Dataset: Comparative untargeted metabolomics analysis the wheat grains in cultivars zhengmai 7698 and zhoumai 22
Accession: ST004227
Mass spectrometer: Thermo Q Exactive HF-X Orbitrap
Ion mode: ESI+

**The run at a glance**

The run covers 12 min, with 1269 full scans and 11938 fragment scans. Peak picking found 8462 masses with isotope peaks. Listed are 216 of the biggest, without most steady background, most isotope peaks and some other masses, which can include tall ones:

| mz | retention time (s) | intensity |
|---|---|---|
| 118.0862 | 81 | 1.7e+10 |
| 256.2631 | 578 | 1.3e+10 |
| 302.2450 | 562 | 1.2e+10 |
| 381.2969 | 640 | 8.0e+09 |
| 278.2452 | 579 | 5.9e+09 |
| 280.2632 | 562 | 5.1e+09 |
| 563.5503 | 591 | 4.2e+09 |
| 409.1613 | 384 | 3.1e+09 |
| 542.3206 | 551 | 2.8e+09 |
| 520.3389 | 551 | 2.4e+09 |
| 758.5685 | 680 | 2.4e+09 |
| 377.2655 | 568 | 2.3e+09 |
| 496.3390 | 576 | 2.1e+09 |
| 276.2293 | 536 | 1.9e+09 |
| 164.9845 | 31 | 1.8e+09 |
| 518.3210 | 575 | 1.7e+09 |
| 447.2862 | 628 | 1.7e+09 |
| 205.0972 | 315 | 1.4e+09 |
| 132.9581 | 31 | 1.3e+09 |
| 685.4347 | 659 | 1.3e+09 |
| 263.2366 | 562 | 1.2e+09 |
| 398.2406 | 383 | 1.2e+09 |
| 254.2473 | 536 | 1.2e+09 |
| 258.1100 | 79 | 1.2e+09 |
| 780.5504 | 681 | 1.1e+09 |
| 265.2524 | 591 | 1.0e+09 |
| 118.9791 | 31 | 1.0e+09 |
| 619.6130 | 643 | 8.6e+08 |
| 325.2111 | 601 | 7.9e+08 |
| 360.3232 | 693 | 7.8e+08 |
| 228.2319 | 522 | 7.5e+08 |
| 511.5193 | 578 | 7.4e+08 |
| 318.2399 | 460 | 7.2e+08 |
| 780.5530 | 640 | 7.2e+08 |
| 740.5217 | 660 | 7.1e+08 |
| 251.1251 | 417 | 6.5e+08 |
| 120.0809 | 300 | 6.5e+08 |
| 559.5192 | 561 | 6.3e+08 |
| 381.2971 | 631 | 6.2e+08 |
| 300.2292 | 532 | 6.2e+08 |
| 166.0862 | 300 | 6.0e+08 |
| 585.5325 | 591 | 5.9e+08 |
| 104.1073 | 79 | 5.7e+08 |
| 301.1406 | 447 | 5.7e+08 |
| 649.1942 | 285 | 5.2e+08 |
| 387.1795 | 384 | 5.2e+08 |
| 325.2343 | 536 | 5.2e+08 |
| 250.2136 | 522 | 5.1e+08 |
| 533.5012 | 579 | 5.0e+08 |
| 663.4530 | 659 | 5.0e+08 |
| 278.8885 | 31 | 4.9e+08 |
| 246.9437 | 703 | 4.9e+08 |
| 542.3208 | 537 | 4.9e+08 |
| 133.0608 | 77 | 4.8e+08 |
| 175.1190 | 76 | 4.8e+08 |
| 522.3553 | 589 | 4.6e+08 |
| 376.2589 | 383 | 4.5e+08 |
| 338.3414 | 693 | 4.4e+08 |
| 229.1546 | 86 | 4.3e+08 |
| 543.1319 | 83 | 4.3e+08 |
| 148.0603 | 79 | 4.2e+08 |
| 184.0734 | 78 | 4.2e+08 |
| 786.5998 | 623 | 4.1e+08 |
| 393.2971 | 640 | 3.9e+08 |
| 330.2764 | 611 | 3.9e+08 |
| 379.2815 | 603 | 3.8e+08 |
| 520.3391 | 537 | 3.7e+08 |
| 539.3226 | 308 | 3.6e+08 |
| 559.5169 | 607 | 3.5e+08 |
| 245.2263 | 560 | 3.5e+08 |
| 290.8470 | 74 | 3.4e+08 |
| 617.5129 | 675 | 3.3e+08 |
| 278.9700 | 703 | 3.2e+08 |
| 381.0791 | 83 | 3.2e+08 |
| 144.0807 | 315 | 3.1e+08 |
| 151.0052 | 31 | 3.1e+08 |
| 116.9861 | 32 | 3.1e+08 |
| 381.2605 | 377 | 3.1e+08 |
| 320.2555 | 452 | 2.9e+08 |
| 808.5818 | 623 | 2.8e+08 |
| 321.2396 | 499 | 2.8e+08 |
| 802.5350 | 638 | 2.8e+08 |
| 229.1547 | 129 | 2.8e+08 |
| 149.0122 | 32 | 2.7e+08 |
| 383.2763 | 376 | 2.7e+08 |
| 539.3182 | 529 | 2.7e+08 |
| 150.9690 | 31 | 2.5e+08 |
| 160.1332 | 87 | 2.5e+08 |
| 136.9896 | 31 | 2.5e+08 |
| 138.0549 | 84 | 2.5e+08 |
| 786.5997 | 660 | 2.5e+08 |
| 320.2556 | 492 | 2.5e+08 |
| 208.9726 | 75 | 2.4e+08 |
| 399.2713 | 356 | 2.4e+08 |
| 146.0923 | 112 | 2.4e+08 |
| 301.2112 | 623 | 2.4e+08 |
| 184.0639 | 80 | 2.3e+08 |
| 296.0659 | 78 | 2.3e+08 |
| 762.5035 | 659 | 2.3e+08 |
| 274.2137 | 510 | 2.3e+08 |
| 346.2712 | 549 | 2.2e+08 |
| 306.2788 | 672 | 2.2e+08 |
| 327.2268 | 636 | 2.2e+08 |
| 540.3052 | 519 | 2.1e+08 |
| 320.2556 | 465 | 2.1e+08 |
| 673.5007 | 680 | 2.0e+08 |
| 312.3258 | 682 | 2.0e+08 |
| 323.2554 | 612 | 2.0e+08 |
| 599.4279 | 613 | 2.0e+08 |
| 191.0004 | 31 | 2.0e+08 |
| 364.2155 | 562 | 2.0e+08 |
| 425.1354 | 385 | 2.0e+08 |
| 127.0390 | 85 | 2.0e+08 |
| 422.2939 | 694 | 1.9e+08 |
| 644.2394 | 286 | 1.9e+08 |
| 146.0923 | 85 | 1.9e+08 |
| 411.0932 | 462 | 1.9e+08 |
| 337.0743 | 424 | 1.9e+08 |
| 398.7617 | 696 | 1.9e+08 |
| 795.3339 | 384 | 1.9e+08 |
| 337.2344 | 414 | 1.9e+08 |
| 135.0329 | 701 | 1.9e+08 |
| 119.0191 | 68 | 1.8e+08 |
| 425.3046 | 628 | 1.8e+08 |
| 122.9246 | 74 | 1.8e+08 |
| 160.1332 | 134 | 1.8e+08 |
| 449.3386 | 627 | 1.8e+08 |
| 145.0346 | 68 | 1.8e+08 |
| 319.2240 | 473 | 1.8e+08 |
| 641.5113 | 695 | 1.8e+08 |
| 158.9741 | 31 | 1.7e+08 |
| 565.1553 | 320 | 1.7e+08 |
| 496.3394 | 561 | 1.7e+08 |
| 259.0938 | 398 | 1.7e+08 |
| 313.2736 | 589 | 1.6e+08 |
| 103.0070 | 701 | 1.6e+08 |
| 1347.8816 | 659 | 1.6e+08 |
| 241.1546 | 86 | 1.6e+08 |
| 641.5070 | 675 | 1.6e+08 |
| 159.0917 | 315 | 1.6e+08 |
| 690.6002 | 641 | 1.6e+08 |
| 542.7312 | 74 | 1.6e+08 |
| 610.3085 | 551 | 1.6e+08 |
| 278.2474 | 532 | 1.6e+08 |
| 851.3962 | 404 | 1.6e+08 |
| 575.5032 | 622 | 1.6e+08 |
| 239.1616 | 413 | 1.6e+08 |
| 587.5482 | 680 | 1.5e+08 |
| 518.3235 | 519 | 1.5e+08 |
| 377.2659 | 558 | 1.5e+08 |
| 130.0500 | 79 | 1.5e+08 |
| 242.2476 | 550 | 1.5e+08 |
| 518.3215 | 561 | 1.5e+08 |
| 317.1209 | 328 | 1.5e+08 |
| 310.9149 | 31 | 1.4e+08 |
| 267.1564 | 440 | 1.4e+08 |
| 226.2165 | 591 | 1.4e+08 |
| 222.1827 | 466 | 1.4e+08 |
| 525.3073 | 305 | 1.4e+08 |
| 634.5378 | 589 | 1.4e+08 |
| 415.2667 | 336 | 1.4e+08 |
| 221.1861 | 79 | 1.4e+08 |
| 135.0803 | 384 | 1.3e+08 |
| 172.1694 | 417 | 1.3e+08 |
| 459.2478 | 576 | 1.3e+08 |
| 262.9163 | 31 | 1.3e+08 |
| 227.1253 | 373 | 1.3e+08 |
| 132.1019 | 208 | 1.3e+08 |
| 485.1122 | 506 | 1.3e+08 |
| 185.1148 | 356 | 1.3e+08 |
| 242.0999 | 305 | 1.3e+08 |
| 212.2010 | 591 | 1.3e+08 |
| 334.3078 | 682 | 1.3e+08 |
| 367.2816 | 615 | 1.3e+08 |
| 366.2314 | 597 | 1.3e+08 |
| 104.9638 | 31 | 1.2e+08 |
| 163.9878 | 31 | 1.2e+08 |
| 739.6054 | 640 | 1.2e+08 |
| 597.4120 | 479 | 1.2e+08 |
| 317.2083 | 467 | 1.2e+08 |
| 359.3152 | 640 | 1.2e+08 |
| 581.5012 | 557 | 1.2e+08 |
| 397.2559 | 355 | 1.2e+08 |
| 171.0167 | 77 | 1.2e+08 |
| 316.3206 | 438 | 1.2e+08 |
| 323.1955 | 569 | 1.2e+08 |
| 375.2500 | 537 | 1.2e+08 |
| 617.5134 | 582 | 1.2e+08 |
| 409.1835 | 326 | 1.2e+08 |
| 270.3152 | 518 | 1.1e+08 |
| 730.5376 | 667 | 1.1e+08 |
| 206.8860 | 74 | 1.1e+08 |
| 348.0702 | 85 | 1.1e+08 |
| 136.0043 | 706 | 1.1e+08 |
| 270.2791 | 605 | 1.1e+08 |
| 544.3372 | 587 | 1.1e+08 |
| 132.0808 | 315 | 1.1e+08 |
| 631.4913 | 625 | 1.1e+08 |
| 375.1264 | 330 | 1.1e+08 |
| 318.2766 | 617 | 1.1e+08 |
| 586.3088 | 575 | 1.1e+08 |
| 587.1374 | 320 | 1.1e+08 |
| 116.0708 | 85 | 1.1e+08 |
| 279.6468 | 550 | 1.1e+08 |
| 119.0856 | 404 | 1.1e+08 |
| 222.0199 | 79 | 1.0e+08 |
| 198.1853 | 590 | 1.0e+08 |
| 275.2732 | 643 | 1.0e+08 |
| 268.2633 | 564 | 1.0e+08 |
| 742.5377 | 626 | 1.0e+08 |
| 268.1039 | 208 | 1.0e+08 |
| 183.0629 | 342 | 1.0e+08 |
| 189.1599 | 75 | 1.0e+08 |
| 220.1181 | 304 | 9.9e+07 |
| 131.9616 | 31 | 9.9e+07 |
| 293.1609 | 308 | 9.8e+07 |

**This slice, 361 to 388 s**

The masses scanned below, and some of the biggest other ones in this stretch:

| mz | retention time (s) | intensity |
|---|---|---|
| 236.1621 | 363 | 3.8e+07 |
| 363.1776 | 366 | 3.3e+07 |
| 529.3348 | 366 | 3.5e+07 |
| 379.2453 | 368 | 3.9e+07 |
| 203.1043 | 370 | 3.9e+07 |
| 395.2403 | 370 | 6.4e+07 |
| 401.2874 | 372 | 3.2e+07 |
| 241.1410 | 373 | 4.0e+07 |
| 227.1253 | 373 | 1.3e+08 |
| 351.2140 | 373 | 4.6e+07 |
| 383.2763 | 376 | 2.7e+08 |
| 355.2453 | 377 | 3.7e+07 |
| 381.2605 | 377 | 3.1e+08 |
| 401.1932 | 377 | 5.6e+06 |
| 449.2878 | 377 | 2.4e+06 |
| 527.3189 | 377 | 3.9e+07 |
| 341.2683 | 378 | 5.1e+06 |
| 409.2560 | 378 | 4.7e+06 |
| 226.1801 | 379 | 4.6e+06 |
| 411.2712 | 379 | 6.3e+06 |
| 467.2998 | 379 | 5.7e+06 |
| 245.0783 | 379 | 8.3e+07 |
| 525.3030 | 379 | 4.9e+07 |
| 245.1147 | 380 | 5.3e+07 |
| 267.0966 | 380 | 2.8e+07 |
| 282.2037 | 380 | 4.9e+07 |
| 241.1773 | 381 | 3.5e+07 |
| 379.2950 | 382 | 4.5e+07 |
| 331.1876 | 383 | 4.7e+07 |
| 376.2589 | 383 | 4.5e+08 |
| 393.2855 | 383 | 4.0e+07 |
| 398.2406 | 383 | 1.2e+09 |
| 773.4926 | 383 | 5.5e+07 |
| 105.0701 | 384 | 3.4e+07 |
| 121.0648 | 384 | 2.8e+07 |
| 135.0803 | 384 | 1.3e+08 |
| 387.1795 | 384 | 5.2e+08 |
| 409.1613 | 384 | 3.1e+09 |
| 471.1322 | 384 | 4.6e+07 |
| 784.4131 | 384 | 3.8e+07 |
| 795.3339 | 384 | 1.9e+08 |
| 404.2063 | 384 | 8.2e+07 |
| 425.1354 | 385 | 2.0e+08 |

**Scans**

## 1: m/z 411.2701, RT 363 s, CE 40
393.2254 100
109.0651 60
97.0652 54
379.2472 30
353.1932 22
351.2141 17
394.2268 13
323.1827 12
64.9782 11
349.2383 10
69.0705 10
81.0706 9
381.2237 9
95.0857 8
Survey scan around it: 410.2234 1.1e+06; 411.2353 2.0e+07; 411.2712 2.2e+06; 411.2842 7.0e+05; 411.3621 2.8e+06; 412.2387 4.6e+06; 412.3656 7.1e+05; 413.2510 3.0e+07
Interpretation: Small ions: 109.0651 C7H9O+, 97.0652 C6H9O+, 95.0857 C7H11+, 81.0706 C6H9+, 69.0705 C5H9+. The spectrum may be mixed.

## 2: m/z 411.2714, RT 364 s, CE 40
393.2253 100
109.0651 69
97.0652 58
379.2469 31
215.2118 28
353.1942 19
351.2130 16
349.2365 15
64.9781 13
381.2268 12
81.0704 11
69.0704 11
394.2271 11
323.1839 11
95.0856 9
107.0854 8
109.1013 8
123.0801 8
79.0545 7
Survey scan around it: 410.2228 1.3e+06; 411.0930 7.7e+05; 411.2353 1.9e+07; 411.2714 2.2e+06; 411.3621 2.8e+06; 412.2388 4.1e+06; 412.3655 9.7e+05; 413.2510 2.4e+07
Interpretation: Ion formula probably C23H39O6+. Another ion of the same compound would help confirm this. Estimated probability 0.60. The spectrum may be mixed.
Annotated peaks:
381.2268 = C21H33O6+ (C2H6 lost)
379.2469 = C22H35O5+ (CH4O lost)
349.2365 = C21H33O4+ (C2H6O2 lost)
123.0801 = C8H11O+
109.1013 = C8H13+
109.0651 = C7H9O+
107.0854 = C8H11+
97.0652 = C6H9O+
95.0856 = C7H11+
81.0704 = C6H9+
79.0545 = C6H7+
69.0704 = C5H9+

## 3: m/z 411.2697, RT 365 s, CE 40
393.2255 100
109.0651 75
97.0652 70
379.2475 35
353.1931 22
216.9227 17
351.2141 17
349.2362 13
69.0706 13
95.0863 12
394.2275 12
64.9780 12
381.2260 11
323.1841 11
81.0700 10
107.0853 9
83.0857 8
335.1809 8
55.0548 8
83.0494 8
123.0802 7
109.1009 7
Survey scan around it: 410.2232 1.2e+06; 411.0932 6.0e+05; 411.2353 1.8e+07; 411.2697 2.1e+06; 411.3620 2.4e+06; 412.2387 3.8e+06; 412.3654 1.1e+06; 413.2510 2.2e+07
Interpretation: Small ions: 109.1009 C8H13+, 109.0651 C7H9O+, 107.0853 C8H11+, 97.0652 C6H9O+, 95.0863 C7H11+, 83.0857 C6H11+, 83.0494 C5H7O+, 81.0700 C6H9+, 69.0706 C5H9+, 55.0548 C4H7+. The spectrum may be mixed.

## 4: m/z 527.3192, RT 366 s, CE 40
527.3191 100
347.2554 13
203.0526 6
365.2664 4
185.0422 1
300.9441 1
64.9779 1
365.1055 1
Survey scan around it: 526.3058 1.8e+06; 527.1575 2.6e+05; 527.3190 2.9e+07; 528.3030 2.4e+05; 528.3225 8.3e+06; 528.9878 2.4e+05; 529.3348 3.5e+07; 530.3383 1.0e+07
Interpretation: Ion C26H48NaO9+, likely [M+Na]+ of C26H48O9; structure open. Estimated probability 0.79.
Annotated peaks:
527.3191 = precursor
365.2664 = C20H38NaO4+ (C6H10O5 lost)
347.2554 = C20H36NaO3+ (C6H12O6 lost)
203.0526 = C6H12NaO6+
185.0422 = C6H10NaO5+

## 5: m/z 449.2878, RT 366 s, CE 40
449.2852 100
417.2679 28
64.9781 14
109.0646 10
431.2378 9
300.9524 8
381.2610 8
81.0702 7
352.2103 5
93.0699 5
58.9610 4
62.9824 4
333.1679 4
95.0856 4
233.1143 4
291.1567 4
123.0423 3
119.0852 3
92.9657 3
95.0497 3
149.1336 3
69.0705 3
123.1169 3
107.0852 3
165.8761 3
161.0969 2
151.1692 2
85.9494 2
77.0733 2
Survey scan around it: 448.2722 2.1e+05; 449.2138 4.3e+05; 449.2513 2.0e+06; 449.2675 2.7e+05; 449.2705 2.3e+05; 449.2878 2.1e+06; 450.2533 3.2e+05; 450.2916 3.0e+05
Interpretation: Small ions: 149.1336 C11H17+, 123.1169 C9H15+, 119.0852 C9H11+, 107.0852 C8H11+, 95.0856 C7H11+, 95.0497 C6H7O+, 93.0699 C7H9+, 81.0702 C6H9+, 69.0705 C5H9+. The spectrum may be mixed.

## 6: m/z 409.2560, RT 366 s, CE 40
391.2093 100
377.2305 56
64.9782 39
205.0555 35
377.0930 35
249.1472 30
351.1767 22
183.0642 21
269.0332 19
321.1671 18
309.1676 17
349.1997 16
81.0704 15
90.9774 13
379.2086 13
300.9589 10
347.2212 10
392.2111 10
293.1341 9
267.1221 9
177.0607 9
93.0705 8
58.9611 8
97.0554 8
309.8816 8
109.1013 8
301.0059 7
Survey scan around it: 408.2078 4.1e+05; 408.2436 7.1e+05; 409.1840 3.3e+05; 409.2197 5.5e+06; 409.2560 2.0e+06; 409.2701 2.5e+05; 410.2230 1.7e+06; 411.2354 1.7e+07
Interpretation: Ion formula probably C21H38NaO6+. Another ion of the same compound would help confirm this. The spectrum may be mixed.

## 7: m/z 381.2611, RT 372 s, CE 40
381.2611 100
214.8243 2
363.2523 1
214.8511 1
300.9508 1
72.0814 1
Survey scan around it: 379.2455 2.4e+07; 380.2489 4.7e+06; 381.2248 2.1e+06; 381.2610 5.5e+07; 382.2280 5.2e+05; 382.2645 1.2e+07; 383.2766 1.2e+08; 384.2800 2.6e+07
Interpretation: Ion formula probably C20H38NaO5+. This scan alone may not settle the call.

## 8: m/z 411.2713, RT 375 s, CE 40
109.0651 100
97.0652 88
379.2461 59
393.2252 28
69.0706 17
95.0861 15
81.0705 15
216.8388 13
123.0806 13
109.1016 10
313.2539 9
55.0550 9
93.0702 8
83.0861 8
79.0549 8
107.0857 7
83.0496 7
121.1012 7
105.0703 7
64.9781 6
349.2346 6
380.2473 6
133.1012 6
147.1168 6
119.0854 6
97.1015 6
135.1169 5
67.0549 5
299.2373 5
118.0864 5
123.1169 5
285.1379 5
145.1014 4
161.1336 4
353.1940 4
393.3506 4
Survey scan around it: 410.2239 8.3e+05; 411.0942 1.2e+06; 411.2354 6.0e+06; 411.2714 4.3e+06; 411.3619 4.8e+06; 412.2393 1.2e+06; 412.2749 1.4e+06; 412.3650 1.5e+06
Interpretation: Tentative formulas, best first: C27H39OS+ 0.25. Precursor loses CH4O to 379.2461. Small ions: 147.1168 C11H15+, 135.1169 C10H15+, 133.1012 C10H13+, 121.1012 C9H13+, 119.0854 C9H11+, 118.0864 C5H12NO2+, 109.1016 C8H13+, 109.0651 C7H9O+, 107.0857 C8H11+, 105.0703 C8H9+, 97.1015 C7H13+, 97.0652 C6H9O+, 95.0861 C7H11+, 93.0702 C7H9+, 83.0861 C6H11+, 83.0496 C5H7O+, 81.0705 C6H9+, 79.0549 C6H7+, 69.0706 C5H9+, 67.0549 C5H7+, 55.0550 C4H7+. The spectrum may be mixed.

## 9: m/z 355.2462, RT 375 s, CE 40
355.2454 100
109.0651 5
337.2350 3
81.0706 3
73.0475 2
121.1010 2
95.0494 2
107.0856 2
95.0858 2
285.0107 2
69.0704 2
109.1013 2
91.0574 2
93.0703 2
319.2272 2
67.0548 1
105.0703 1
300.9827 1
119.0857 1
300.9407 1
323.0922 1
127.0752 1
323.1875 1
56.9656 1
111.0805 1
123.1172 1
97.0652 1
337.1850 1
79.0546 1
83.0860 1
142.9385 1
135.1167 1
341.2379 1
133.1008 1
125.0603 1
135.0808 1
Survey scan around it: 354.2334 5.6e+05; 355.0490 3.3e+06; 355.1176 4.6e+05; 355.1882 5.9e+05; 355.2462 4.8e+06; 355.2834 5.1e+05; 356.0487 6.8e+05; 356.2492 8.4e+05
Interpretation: Ion C18H36NaO5+, likely [M+Na]+ of C18H36O5; structure open. Estimated probability 0.73. The spectrum may be mixed.
Annotated peaks:
355.2454 = precursor
337.2350 = C18H34NaO4+ (H2O lost)
135.1167 = C10H15+
135.0808 = C9H11O+
133.1008 = C10H13+
127.0752 = C7H11O2+
125.0603 = C7H9O2+
123.1172 = C9H15+
121.1010 = C9H13+
119.0857 = C9H11+
111.0805 = C7H11O+
109.1013 = C8H13+
109.0651 = C7H9O+
107.0856 = C8H11+
105.0703 = C8H9+
97.0652 = C6H9O+
95.0858 = C7H11+
95.0494 = C6H7O+
93.0703 = C7H9+
83.0860 = C6H11+
81.0706 = C6H9+
79.0546 = C6H7+
69.0704 = C5H9+
67.0548 = C5H7+

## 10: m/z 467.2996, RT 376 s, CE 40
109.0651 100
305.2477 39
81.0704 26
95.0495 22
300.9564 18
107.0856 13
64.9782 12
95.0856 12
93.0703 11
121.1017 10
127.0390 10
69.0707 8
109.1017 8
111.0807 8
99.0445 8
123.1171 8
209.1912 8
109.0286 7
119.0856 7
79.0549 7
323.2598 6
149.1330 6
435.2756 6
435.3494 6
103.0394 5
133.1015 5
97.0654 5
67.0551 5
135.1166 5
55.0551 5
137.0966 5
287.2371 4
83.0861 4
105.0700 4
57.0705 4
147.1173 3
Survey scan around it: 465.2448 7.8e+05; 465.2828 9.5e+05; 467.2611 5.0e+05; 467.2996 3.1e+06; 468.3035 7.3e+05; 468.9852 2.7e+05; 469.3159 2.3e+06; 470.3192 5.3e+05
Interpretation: Tentative formulas, best first: C26H43O7+ 0.82. If right, neutral C26H42O7, [M+H]+. Assuming C26H43O7+: fragments: 435.2756 C25H39O6+, 323.2598 C20H35O3+, 305.2477 C20H33O2+, 287.2371 C20H31O+, 209.1912 C14H25O+, 149.1330 C11H17+, 137.0966 C9H13O+, 135.1166 C10H15+, 133.1015 C10H13+, 127.0390 C6H7O3+, 123.1171 C9H15+, 121.1017 C9H13+, 119.0856 C9H11+, 111.0807 C7H11O+, 109.1017 C8H13+, 109.0651 C7H9O+, 109.0286 C6H5O2+, 107.0856 C8H11+, 105.0700 C8H9+, 103.0394 C4H7O3+, 99.0445 C5H7O2+, 97.0654 C6H9O+, 95.0856 C7H11+, 95.0495 C6H7O+, 93.0703 C7H9+, 83.0861 C6H11+, 81.0704 C6H9+, 79.0549 C6H7+, 69.0707 C5H9+, 67.0551 C5H7+, 55.0551 C4H7+. Precursor loses C6H10O5 to 305.2477.

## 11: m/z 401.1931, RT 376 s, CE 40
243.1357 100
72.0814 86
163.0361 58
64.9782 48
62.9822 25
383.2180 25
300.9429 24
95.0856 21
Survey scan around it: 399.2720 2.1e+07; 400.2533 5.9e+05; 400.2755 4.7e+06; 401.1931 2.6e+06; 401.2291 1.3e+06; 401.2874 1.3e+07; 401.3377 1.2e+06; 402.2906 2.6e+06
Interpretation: Small ions: 95.0856 C7H11+, 72.0814 C4H10N+. The spectrum may be mixed.

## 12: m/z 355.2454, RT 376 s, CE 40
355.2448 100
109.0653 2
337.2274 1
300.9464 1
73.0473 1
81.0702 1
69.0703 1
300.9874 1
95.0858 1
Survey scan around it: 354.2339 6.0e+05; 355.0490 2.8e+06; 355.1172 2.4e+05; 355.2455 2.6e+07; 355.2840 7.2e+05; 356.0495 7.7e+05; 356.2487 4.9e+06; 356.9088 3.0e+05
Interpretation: Ion formula probably C18H36NaO5+. This scan alone may not settle the call. Estimated probability 0.79.
Annotated peaks:
355.2448 = precursor
109.0653 = C7H9O+
95.0858 = C7H11+
81.0702 = C6H9+
69.0703 = C5H9+

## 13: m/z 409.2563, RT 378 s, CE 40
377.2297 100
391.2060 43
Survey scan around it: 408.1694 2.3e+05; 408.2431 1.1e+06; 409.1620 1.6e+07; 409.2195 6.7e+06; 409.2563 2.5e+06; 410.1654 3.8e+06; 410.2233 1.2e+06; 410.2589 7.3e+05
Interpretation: Ion formula probably C21H38NaO6+. Another ion of the same compound would help confirm this. Estimated probability 0.78. The spectrum may be mixed.
Annotated peaks:
377.2297 = C20H34NaO5+ (CH4O lost)

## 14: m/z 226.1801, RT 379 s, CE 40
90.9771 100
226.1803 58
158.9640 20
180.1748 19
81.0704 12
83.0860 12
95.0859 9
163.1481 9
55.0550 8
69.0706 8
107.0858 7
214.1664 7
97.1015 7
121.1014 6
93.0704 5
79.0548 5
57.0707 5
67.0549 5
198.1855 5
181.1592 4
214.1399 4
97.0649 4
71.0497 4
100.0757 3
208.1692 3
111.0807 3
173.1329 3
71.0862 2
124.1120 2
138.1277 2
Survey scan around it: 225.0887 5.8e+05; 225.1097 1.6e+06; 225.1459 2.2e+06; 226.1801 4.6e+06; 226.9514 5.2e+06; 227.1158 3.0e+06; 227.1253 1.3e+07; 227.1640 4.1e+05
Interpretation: Ion formula probably C13H24NO2+. Much of the strong signal is not assigned to this ion.

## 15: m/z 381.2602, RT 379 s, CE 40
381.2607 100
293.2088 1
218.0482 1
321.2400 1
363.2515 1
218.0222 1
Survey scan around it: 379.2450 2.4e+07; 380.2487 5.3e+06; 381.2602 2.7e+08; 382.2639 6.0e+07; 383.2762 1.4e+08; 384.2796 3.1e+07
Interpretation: Ion formula probably C20H38NaO5+. Estimated probability 0.68.
Annotated peaks:
381.2607 = precursor
363.2515 = C20H36NaO4+ (H2O lost)
321.2400 = C18H34NaO3+ (C2H4O2 lost)
293.2088 = C16H30NaO3+ (C4H8O2 lost)

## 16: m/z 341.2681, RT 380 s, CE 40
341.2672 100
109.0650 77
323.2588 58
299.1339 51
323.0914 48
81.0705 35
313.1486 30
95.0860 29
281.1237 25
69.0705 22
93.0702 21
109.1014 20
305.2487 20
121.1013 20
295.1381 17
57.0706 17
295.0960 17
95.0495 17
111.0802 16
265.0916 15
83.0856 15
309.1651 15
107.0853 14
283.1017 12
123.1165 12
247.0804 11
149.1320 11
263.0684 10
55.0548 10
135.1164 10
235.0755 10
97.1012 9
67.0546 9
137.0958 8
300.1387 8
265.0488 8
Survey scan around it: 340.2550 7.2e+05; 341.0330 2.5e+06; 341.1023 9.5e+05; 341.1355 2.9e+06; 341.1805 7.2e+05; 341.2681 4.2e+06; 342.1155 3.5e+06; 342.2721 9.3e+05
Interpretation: Precursor loses H2O to 323.2588. Small ions: 149.1320 C11H17+, 135.1164 C10H15+, 123.1165 C9H15+, 121.1013 C9H13+, 109.1014 C8H13+, 109.0650 C7H9O+, 107.0853 C8H11+, 97.1012 C7H13+, 95.0860 C7H11+, 95.0495 C6H7O+, 93.0702 C7H9+, 83.0856 C6H11+, 81.0705 C6H9+, 69.0705 C5H9+, 67.0546 C5H7+, 57.0706 C4H9+, 55.0548 C4H7+. The spectrum may be mixed.

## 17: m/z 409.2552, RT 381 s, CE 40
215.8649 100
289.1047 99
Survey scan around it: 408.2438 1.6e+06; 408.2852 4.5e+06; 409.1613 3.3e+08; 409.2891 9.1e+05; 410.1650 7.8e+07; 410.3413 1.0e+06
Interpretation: Ion formula probably C21H38NaO6+. Another ion of the same compound would help confirm this. The spectrum may be mixed.

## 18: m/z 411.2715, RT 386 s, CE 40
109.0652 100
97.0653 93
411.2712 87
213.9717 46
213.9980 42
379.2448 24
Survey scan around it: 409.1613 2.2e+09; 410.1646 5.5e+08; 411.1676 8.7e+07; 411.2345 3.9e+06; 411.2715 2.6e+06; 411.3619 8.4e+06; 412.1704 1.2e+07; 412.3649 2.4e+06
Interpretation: Small ions: 109.0652 C7H9O+, 97.0653 C6H9O+. The spectrum may be mixed.

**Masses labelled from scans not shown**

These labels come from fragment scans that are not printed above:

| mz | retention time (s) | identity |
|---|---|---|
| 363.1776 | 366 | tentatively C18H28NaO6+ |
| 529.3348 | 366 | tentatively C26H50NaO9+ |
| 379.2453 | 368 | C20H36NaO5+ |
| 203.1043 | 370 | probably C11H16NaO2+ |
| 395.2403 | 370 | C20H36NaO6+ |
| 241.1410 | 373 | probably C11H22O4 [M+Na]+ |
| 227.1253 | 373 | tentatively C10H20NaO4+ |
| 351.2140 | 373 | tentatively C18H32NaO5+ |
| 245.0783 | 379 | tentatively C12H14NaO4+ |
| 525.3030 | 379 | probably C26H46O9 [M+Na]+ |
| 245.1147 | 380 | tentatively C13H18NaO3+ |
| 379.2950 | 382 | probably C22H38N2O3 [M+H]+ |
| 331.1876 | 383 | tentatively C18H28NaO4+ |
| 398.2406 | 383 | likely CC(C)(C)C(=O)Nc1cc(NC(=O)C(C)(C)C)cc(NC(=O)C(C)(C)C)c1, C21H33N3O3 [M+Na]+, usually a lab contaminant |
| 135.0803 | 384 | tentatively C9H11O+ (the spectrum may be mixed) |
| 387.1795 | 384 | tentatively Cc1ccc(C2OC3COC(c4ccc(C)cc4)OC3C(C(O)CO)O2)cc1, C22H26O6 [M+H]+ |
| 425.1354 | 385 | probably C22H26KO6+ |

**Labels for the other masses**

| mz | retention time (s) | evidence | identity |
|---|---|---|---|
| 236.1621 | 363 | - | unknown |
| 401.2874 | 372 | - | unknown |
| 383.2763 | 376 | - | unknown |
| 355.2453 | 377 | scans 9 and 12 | probably C18H36O5 [M+Na]+ (the spectrum may be mixed) |
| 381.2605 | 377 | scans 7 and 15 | tentatively C20H38NaO5+ |
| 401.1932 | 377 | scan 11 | unknown |
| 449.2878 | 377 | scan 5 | unknown |
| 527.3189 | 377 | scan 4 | probably C26H48O9 [M+Na]+ |
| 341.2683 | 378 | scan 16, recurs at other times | unknown (perhaps background, or a peak's tail) |
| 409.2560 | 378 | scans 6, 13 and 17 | tentatively C21H38NaO6+ (the spectrum may be mixed) |
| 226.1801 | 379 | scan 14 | tentatively C13H24NO2+ (the spectrum may be mixed) |
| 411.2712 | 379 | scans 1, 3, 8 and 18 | unknown |
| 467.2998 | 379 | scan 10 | unknown |
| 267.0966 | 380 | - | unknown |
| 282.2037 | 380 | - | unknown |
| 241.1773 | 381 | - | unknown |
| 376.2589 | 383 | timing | probably [M+H]+ of the molecule that gives 398.2406 (C21H33N3O3), usually a lab contaminant |
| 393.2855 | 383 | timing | probably [M+NH4]+ of the molecule that gives 398.2406 (C21H33N3O3), usually a lab contaminant |
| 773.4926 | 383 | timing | probably [2M+Na]+ of the molecule that gives 398.2406 (C21H33N3O3), usually a lab contaminant |
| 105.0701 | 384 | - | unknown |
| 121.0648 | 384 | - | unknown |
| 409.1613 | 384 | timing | probably [M+Na]+ of the molecule that gives 387.1795 (C22H26O6) |
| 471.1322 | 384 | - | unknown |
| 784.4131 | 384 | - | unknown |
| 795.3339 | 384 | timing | probably [2M+Na]+ of the molecule that gives 387.1795 (C22H26O6) |
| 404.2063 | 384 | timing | probably [M+NH4]+ of the molecule that gives 387.1795 (C22H26O6) |

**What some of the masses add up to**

- At 383 s, 4 masses probably come from one molecule, likely CC(C)(C)C(=O)Nc1cc(NC(=O)C(C)(C)C)cc(NC(=O)C(C)(C)C)c1 (C21H33N3O3), usually a lab contaminant: 398.2406 [M+Na]+, 376.2589 [M+H]+, 393.2855 [M+NH4]+ and 773.4926 [2M+Na]+.
- At 384 s, 4 masses probably come from one molecule, tentatively Cc1ccc(C2OC3COC(c4ccc(C)cc4)OC3C(C(O)CO)O2)cc1 (C22H26O6): 387.1795 [M+H]+, 409.1613 [M+Na]+, 404.2063 [M+NH4]+ and 795.3339 [2M+Na]+.